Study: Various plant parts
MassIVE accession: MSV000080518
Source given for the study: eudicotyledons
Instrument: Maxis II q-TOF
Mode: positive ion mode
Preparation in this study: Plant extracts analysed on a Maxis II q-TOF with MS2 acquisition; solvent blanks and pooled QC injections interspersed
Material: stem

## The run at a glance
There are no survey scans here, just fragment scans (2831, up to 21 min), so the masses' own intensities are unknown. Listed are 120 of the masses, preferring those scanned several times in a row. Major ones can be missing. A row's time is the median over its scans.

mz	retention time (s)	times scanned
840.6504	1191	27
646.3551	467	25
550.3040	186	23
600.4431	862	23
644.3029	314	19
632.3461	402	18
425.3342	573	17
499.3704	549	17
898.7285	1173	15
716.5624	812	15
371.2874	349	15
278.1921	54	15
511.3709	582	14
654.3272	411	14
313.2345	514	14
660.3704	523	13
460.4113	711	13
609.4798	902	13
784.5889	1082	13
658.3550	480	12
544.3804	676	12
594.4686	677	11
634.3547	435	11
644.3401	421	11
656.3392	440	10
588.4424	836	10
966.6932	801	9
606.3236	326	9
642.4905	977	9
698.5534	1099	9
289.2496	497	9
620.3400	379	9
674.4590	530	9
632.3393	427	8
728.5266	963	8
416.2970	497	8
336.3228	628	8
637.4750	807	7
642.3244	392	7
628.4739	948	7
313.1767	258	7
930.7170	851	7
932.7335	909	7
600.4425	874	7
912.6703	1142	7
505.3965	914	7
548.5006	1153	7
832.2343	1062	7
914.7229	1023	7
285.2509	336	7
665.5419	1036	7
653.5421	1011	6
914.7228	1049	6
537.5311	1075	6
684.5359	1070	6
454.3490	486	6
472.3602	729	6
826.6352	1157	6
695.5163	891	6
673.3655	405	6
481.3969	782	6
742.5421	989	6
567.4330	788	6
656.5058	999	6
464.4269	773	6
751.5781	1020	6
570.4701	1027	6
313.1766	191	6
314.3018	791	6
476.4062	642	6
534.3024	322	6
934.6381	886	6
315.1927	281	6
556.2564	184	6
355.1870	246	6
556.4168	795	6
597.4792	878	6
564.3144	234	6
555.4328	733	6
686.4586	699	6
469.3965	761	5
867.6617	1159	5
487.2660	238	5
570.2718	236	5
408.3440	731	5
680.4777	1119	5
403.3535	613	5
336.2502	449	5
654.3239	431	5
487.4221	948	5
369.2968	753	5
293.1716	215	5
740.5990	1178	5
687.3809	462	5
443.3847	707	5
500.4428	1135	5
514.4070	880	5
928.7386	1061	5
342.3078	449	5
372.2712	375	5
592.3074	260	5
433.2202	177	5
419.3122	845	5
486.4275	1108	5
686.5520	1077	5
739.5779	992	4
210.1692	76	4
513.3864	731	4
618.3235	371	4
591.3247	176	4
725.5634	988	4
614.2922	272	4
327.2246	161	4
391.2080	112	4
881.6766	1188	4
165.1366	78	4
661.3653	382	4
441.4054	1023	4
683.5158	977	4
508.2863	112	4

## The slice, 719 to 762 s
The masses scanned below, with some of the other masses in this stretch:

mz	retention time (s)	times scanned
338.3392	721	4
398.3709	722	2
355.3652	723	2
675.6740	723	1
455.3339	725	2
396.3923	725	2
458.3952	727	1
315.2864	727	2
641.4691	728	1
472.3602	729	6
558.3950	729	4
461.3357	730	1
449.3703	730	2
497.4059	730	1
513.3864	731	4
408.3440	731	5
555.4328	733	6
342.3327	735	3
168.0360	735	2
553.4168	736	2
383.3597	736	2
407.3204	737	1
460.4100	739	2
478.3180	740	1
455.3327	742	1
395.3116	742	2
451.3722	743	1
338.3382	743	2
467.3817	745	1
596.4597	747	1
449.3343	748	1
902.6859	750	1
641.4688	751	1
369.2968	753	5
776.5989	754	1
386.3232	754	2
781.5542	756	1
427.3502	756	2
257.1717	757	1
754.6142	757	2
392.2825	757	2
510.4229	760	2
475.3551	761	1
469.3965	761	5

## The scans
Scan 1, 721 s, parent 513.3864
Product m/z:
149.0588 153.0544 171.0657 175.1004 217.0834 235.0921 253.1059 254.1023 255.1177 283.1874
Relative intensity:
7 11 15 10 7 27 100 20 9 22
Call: Tentative composition C28H53N2O6+. This ion alone may not settle the call. Confidence 0.52.
Peak formulas, by exact mass:
  149.0588 = C9H9O2+
  153.0544 = C8H9O3+
  171.0657 = C8H11O4+
  235.0921 = C8H15N2O6+
  253.1059 = C13H17O5+
  254.1023 = C12H16NO5+

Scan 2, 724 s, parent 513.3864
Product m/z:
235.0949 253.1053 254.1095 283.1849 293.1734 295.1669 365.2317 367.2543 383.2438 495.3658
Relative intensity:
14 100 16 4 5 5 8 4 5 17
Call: Tentative composition C28H53N2O6+. This ion alone may not settle the call. Confidence 0.55.
Peak formulas, by exact mass:
  235.0949 = C13H15O4+
  253.1053 = C13H17O5+
  283.1849 = C11H27N2O6+
  293.1734 = C12H25N2O6+
  367.2543 = C20H35N2O4+
  383.2438 = C21H35O6+

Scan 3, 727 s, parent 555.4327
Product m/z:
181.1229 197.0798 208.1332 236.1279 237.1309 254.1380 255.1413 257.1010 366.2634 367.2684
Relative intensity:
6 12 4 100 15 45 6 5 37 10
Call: Tentative formulas, best first: C31H59N2O6+ 0.11.

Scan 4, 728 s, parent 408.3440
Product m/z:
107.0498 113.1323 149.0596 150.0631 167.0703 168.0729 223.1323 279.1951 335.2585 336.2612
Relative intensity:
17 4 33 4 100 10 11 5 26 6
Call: Likely Octyl-3,5-di-tert-butyl-4-hydroxyhydrocinnamate, CCCCCCCCOC(=O)CCc1cc(C(C)(C)C)c(O)c(C(C)(C)C)c1 or a close isomer (C25H42O3, [M+NH4]+). Confidence 0.80.
Possible structures for C25H42O3 [M+NH4]+ (probability):
  Octyl-3,5-di-tert-butyl-4-hydroxyhydrocinnamate, CCCCCCCCOC(=O)CCc1cc(C(C)(C)C)c(O)c(C(C)(C)C)c1 (0.31)
  2-ethylhexyl 3-(3,5-ditert-butyl-4-hydroxyphenyl)propanoate, CCCCC(CC)COC(=O)CCc1cc(C(C)(C)C)c(O)c(C(C)(C)C)c1 (0.09)
  CC(C)CCCCCOC(=O)CCc1cc(C(C)(C)C)c(O)c(C(C)(C)C)c1 (0.03)
  something else (0.57)
Peak formulas, by exact mass:
  107.0498 = C7H7O+
  113.1323 = C8H17+
  149.0596 = C9H9O2+
  167.0703 = C9H11O3+
  223.1323 = C13H19O3+
  279.1951 = C17H27O3+
  335.2585 = C21H35O3+

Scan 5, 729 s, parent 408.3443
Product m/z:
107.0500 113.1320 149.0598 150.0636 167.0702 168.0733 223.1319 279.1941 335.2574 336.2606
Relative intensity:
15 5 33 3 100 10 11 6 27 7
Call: Likely Octyl-3,5-di-tert-butyl-4-hydroxyhydrocinnamate, CCCCCCCCOC(=O)CCc1cc(C(C)(C)C)c(O)c(C(C)(C)C)c1 or a close isomer (C25H42O3, [M+NH4]+). Confidence 0.80.
Possible structures for C25H42O3 [M+NH4]+ (probability):
  Octyl-3,5-di-tert-butyl-4-hydroxyhydrocinnamate, CCCCCCCCOC(=O)CCc1cc(C(C)(C)C)c(O)c(C(C)(C)C)c1 (0.31)
  2-ethylhexyl 3-(3,5-ditert-butyl-4-hydroxyphenyl)propanoate, CCCCC(CC)COC(=O)CCc1cc(C(C)(C)C)c(O)c(C(C)(C)C)c1 (0.09)
  CC(C)CCCCCOC(=O)CCc1cc(C(C)(C)C)c(O)c(C(C)(C)C)c1 (0.03)
  something else (0.57)
Peak formulas, by exact mass:
  107.0500 = C7H7O+
  113.1320 = C8H17+
  149.0598 = C9H9O2+
  167.0702 = C9H11O3+
  223.1319 = C13H19O3+
  279.1941 = C17H27O3+
  335.2574 = C21H35O3+

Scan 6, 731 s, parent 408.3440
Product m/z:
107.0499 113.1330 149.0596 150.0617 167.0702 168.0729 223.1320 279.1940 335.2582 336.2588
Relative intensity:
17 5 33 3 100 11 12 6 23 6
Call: Likely Octyl-3,5-di-tert-butyl-4-hydroxyhydrocinnamate, CCCCCCCCOC(=O)CCc1cc(C(C)(C)C)c(O)c(C(C)(C)C)c1 or a close isomer (C25H42O3, [M+NH4]+). Confidence 0.80.
Possible structures for C25H42O3 [M+NH4]+ (probability):
  Octyl-3,5-di-tert-butyl-4-hydroxyhydrocinnamate, CCCCCCCCOC(=O)CCc1cc(C(C)(C)C)c(O)c(C(C)(C)C)c1 (0.31)
  2-ethylhexyl 3-(3,5-ditert-butyl-4-hydroxyphenyl)propanoate, CCCCC(CC)COC(=O)CCc1cc(C(C)(C)C)c(O)c(C(C)(C)C)c1 (0.09)
  CC(C)CCCCCOC(=O)CCc1cc(C(C)(C)C)c(O)c(C(C)(C)C)c1 (0.03)
  something else (0.57)
Peak formulas, by exact mass:
  107.0499 = C7H7O+
  113.1330 = C8H17+
  149.0596 = C9H9O2+
  167.0702 = C9H11O3+
  223.1320 = C13H19O3+
  279.1940 = C17H27O3+
  335.2582 = C21H35O3+

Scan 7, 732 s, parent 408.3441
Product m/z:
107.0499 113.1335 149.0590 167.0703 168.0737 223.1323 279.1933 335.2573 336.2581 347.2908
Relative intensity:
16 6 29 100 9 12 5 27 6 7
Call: Likely Octyl-3,5-di-tert-butyl-4-hydroxyhydrocinnamate, CCCCCCCCOC(=O)CCc1cc(C(C)(C)C)c(O)c(C(C)(C)C)c1 or a close isomer (C25H42O3, [M+NH4]+). Confidence 0.80.
Possible structures for C25H42O3 [M+NH4]+ (probability):
  Octyl-3,5-di-tert-butyl-4-hydroxyhydrocinnamate, CCCCCCCCOC(=O)CCc1cc(C(C)(C)C)c(O)c(C(C)(C)C)c1 (0.31)
  2-ethylhexyl 3-(3,5-ditert-butyl-4-hydroxyphenyl)propanoate, CCCCC(CC)COC(=O)CCc1cc(C(C)(C)C)c(O)c(C(C)(C)C)c1 (0.09)
  CC(C)CCCCCOC(=O)CCc1cc(C(C)(C)C)c(O)c(C(C)(C)C)c1 (0.03)
  something else (0.57)
Peak formulas, by exact mass:
  107.0499 = C7H7O+
  113.1335 = C8H17+
  149.0590 = C9H9O2+
  167.0703 = C9H11O3+
  223.1323 = C13H19O3+
  279.1933 = C17H27O3+
  335.2573 = C21H35O3+
  347.2908 = C23H39O2+

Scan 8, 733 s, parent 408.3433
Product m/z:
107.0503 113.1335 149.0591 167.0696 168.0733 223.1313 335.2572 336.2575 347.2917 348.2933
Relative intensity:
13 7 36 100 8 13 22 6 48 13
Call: Likely Octyl-3,5-di-tert-butyl-4-hydroxyhydrocinnamate, CCCCCCCCOC(=O)CCc1cc(C(C)(C)C)c(O)c(C(C)(C)C)c1 or a close isomer (C25H42O3, [M+NH4]+). Confidence 0.77.
Possible structures for C25H42O3 [M+NH4]+ (probability):
  Octyl-3,5-di-tert-butyl-4-hydroxyhydrocinnamate, CCCCCCCCOC(=O)CCc1cc(C(C)(C)C)c(O)c(C(C)(C)C)c1 (0.30)
  2-ethylhexyl 3-(3,5-ditert-butyl-4-hydroxyphenyl)propanoate, CCCCC(CC)COC(=O)CCc1cc(C(C)(C)C)c(O)c(C(C)(C)C)c1 (0.09)
  CC(C)CCCCCOC(=O)CCc1cc(C(C)(C)C)c(O)c(C(C)(C)C)c1 (0.03)
  something else (0.58)
Peak formulas, by exact mass:
  107.0503 = C7H7O+
  113.1335 = C8H17+
  149.0591 = C9H9O2+
  167.0696 = C9H11O3+
  223.1313 = C13H19O3+
  335.2572 = C21H35O3+
  347.2917 = C23H39O2+

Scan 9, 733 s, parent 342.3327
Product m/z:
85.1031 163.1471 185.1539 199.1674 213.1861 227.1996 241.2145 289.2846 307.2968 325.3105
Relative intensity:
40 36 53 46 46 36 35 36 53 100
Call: Composition C21H44NO2+; not identified further. Confidence 0.99.
Possible structures for C21H40O2 [M+NH4]+ (probability):
  10-[(1R,2S)-2-octylcyclopropyl]decanoic acid, CCCCCCCCC1CC1CCCCCCCCCC(=O)O (0.10)
  something else (0.90)
Peak formulas, by exact mass:
  163.1471 = C12H19+
  185.1539 = C11H21O2+
  199.1674 = C12H23O2+
  213.1861 = C13H25O2+
  227.1996 = C14H27O2+
  241.2145 = C15H29O2+
  307.2968 = C21H39O+
  325.3105 = C21H41O2+

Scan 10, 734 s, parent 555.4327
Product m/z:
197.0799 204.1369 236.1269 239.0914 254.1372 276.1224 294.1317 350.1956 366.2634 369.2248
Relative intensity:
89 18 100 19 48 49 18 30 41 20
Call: Tentative formulas, best first: C31H59N2O6+ 0.25.

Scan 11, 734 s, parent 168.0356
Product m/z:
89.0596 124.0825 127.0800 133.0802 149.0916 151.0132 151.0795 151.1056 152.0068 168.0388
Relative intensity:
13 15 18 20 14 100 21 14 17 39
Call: Unassigned.

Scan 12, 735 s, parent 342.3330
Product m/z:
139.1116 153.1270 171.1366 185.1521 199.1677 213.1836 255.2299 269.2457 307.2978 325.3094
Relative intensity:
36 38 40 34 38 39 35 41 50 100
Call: Composition C21H44NO2+; not identified further. Confidence 0.97.
Peak formulas, by exact mass:
  139.1116 = C9H15O+
  153.1270 = C10H17O+
  171.1366 = C10H19O2+
  185.1521 = C11H21O2+
  199.1677 = C12H23O2+
  213.1836 = C13H25O2+
  255.2299 = C16H31O2+
  269.2457 = C17H33O2+
  307.2978 = C21H39O+
  325.3094 = C21H41O2+

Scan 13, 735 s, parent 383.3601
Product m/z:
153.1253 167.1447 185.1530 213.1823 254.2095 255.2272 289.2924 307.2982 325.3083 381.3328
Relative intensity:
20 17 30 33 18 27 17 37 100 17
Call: Tentative composition C23H47N2O2+. This ion alone may not settle the call. Confidence 0.89.
Peak formulas, by exact mass:
  153.1253 = C10H17O+
  185.1530 = C11H21O2+
  213.1823 = C13H25O2+
  254.2095 = C15H28NO2+
  307.2982 = C21H39O+
  325.3083 = C21H41O2+

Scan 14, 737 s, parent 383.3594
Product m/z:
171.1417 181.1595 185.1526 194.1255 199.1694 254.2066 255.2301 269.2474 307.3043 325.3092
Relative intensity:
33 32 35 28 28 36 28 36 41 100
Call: Tentative composition C23H47N2O2+. This ion alone may not settle the call. Some main peaks are unassigned, so the spectrum may be mixed.

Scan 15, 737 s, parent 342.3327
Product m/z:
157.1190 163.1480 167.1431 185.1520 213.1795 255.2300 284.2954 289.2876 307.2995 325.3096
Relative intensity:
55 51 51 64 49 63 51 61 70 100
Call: Composition C21H44NO2+; not identified further. Confidence 0.99.
Peak formulas, by exact mass:
  163.1480 = C12H19+
  167.1431 = C11H19O+
  185.1520 = C11H21O2+
  255.2300 = C16H31O2+
  284.2954 = C18H38NO+
  289.2876 = C21H37+
  307.2995 = C21H39O+
  325.3096 = C21H41O2+

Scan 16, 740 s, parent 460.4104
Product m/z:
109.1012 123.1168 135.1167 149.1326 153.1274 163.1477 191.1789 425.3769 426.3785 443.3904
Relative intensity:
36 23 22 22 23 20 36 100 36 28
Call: C30H54NO2+; most likely C30H50O2 as [M+NH4]+. No structure assigned. Confidence 0.94.
Peak formulas, by exact mass:
  109.1012 = C8H13+
  123.1168 = C9H15+
  135.1167 = C10H15+
  149.1326 = C11H17+
  153.1274 = C10H17O+
  163.1477 = C12H19+
  191.1789 = C14H23+
  425.3769 = C30H49O+
  443.3904 = C30H51O2+

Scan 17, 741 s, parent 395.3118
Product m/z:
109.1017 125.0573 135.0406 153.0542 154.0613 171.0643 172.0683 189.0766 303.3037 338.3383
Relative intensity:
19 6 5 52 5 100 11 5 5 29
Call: C24H43O4+; most likely C24H42O4 as [M+H]+. No structure assigned. Confidence 0.79.
Possible structures for C24H42O4 [M+H]+ (probability):
  bis(2-ethylhexyl) cyclohex-4-ene-1,2-dicarboxylate, CCCCC(CC)COC(=O)C1CC=CCC1C(=O)OCC(CC)CCCC (0.18)
  dioctyl cyclohex-4-ene-1,2-dicarboxylate, CCCCCCCCOC(=O)C1CC=CCC1C(=O)OCCCCCCCC (0.03)
  something else (0.79)
Peak formulas, by exact mass:
  109.1017 = C8H13+
  153.0542 = C8H9O3+
  171.0643 = C8H11O4+
  303.3037 = C22H39+

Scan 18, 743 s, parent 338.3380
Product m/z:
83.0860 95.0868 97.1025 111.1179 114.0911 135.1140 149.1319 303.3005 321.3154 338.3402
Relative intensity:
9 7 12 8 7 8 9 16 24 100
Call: C22H44NO+; most likely C22H43NO as [M+H]+. No structure assigned. Confidence 0.97. Class: Fatty Acyls.
Peak formulas, by exact mass:
  83.0860 = C6H11+
  95.0868 = C7H11+
  97.1025 = C7H13+
  111.1179 = C8H15+
  114.0911 = C6H12NO+
  149.1319 = C11H17+
  303.3005 = C22H39+
  321.3154 = C22H41O+
  338.3402 = precursor

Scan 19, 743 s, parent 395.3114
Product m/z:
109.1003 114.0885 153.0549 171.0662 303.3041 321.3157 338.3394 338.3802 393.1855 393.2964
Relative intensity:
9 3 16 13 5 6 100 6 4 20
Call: Tentative composition C24H43O4+. A better scan would help confirm this. Some main peaks are unassigned, so the spectrum may be mixed.

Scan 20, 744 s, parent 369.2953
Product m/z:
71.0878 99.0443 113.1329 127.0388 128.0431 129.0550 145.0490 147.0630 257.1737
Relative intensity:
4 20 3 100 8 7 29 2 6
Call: C22H41O4+; most likely C22H40O4 as [M+H]+. No structure assigned. Confidence 0.74.
Peak formulas, by exact mass:
  99.0443 = C5H7O2+
  127.0388 = C6H7O3+
  129.0550 = C6H9O3+
  145.0490 = C6H9O4+
  257.1737 = C14H25O4+

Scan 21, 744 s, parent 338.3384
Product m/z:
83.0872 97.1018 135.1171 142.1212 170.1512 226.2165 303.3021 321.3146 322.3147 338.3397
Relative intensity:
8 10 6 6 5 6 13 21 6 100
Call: Composition C22H44NO+; not identified further. Confidence 1.00. Class: Fatty Acyls.
Peak formulas, by exact mass:
  83.0872 = C6H11+
  97.1018 = C7H13+
  135.1171 = C10H15+
  142.1212 = C8H16NO+
  226.2165 = C14H28NO+
  303.3021 = C22H39+
  321.3146 = C22H41O+
  338.3397 = precursor

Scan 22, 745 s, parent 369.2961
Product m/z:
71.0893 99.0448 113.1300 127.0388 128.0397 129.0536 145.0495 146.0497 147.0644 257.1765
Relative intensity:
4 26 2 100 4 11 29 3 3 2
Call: C22H41O4+; most likely C22H40O4 as [M+H]+. No structure assigned. Confidence 0.74.
Peak formulas, by exact mass:
  99.0448 = C5H7O2+
  127.0388 = C6H7O3+
  129.0536 = C6H9O3+
  145.0495 = C6H9O4+

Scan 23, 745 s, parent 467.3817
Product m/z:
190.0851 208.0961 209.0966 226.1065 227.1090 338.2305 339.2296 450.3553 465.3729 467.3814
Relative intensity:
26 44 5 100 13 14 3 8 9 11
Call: Tentative composition C30H52NaO2+. This ion alone may not settle the call. Some main peaks are unassigned, so the spectrum may be mixed.

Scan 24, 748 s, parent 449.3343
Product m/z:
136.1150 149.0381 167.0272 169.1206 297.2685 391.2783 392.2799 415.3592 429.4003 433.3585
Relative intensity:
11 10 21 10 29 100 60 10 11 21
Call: Tentative composition C29H46NaO2+. This ion alone may not settle the call. Some main peaks are unassigned, so the spectrum may be mixed.

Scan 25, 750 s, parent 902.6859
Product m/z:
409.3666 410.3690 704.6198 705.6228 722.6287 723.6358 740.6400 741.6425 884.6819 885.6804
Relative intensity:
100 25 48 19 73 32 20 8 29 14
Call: A weak lead: HexCer 44:2;O6, C50H95NO12, [M+H]+. Confidence 0.58.
Peak formulas, by exact mass:
  409.3666 = C26H49O3+
  704.6198 = C44H82NO5+
  722.6287 = C44H84NO6+
  740.6400 = C44H86NO7+
  884.6819 = C50H94NO11+

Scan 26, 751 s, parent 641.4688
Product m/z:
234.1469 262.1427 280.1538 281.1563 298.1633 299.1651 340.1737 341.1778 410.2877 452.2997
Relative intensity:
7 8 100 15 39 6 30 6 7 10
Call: Tentative composition C35H65N2O8+. Confidence 0.53.
Peak formulas, by exact mass:
  234.1469 = C14H20NO2+
  262.1427 = C15H20NO3+
  280.1538 = C15H22NO4+
  298.1633 = C15H24NO5+
  340.1737 = C17H26NO6+
  410.2877 = C23H40NO5+
  452.2997 = C25H42NO6+

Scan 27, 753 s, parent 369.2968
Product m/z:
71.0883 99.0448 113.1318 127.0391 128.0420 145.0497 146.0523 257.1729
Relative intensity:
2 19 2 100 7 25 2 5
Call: C22H41O4+; most likely C22H40O4 as [M+H]+. No structure assigned. Confidence 0.74.
Peak formulas, by exact mass:
  99.0448 = C5H7O2+
  127.0391 = C6H7O3+
  145.0497 = C6H9O4+
  257.1729 = C14H25O4+

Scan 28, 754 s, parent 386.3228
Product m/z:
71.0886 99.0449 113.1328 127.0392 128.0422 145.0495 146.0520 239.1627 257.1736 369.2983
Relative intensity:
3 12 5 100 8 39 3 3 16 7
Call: Elutes with scan 20, and the two masses fit one molecule, C22H40O4, as [M+H]+ there and [M+NH4]+ here. The ion is then C22H44NO4+.
Peak formulas, by exact mass:
  99.0449 = C5H7O2+
  113.1328 = C8H17+
  127.0392 = C6H7O3+
  145.0495 = C6H9O4+
  257.1736 = C14H25O4+
  369.2983 = C22H41O4+

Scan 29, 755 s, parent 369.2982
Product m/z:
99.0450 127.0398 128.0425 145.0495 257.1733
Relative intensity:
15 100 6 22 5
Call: C22H41O4+; most likely C22H40O4 as [M+H]+. No structure assigned. Confidence 0.97. Class: Fatty Acyls.
Peak formulas, by exact mass:
  99.0450 = C5H7O2+
  127.0398 = C6H7O3+
  145.0495 = C6H9O4+
  257.1733 = C14H25O4+

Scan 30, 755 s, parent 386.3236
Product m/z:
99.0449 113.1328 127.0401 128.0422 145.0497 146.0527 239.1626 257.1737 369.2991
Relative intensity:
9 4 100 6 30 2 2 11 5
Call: Elutes with scan 20, and the two masses fit one molecule, C22H40O4, as [M+H]+ there and [M+NH4]+ here. So this ion is probably C22H44NO4+.
Peak formulas, by exact mass:
  99.0449 = C5H7O2+
  113.1328 = C8H17+
  127.0401 = C6H7O3+
  145.0497 = C6H9O4+
  257.1737 = C14H25O4+
  369.2991 = C22H41O4+

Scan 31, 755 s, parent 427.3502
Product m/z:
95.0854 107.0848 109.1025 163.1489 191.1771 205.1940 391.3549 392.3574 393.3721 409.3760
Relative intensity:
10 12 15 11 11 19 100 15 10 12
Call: Tentative formulas, best first: C24H47N2O4+ 0.23. Small ions: 163.1489 C12H19+, 109.1025 C8H13+.

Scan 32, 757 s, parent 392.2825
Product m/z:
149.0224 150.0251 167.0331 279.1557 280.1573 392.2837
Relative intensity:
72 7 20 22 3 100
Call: Tentative formulas, best first: C23H38NO4+ 0.14.

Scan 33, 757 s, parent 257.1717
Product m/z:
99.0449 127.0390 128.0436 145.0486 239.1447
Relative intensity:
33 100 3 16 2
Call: Tentative composition C14H25O4+. Confidence 0.67.
Peak formulas, by exact mass:
  99.0449 = C5H7O2+
  127.0390 = C6H7O3+
  145.0486 = C6H9O4+

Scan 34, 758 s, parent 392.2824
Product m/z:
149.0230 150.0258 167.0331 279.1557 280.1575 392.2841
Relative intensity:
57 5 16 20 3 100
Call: Tentative formulas, best first: C23H38NO4+ 0.14.

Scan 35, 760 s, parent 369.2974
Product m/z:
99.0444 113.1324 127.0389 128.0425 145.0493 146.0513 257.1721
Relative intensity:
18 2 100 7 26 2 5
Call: C22H41O4+; most likely C22H40O4 as [M+H]+. No structure assigned. Confidence 0.97. Class: Fatty Acyls.
Peak formulas, by exact mass:
  99.0444 = C5H7O2+
  127.0389 = C6H7O3+
  145.0493 = C6H9O4+
  257.1721 = C14H25O4+

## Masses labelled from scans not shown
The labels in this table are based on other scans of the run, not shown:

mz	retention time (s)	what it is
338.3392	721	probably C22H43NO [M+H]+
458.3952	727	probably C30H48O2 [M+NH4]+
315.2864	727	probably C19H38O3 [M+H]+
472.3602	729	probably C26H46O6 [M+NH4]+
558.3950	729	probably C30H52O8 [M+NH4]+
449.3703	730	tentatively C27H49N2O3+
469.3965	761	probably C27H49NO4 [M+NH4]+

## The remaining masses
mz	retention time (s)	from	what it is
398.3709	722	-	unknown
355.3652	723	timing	probably [M+NH4]+ of the molecule that gives 338.3392 (C22H43NO)
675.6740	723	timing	probably [2M+H]+ of the molecule that gives 338.3392 (C22H43NO)
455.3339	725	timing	probably [M+H]+ of the molecule that gives 472.3602 (C26H46O6)
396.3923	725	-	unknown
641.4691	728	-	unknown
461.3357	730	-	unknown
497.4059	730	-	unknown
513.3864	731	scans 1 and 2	tentatively C28H53N2O6+
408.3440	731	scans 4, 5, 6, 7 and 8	likely Octyl-3,5-di-tert-butyl-4-hydroxyhydrocinnamate or an isomer, C25H42O3 [M+NH4]+, usually a lab contaminant
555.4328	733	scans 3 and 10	unknown
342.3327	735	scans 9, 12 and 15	C21H44NO2+
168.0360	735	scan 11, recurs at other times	unknown (perhaps background, or a peak's tail)
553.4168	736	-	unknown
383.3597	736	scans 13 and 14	tentatively C23H47N2O2+
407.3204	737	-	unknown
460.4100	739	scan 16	probably C30H50O2 [M+NH4]+
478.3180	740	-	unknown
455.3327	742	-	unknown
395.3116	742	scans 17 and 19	probably C24H42O4 [M+H]+
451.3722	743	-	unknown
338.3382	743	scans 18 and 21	probably C22H43NO [M+H]+
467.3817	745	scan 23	tentatively C30H52NaO2+ (the spectrum may be mixed)
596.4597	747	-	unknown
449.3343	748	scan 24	tentatively C29H46NaO2+ (the spectrum may be mixed)
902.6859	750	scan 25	tentatively HexCer 44:2;O6, C50H95NO12 [M+H]+
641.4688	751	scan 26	tentatively C35H65N2O8+
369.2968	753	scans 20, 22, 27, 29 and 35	probably C22H40O4 [M+H]+
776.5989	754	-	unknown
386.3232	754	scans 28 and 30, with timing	probably [M+NH4]+ of the molecule that gives 369.2968 (C22H40O4)
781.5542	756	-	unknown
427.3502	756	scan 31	unknown
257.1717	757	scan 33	tentatively C14H25O4+
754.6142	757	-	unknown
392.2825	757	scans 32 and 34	unknown
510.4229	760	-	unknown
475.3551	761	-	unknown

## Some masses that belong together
- At 721 s, 3 masses probably come from one molecule, C22H43NO: 338.3392 [M+H]+, 355.3652 [M+NH4]+ and 675.6740 [2M+H]+.
- At 729 s, 2 masses probably come from one molecule, C26H46O6: 472.3602 [M+NH4]+ and 455.3339 [M+H]+.
- At 753 s, 2 masses probably come from one molecule, C22H40O4: 369.2968 [M+H]+ and 386.3232 [M+NH4]+.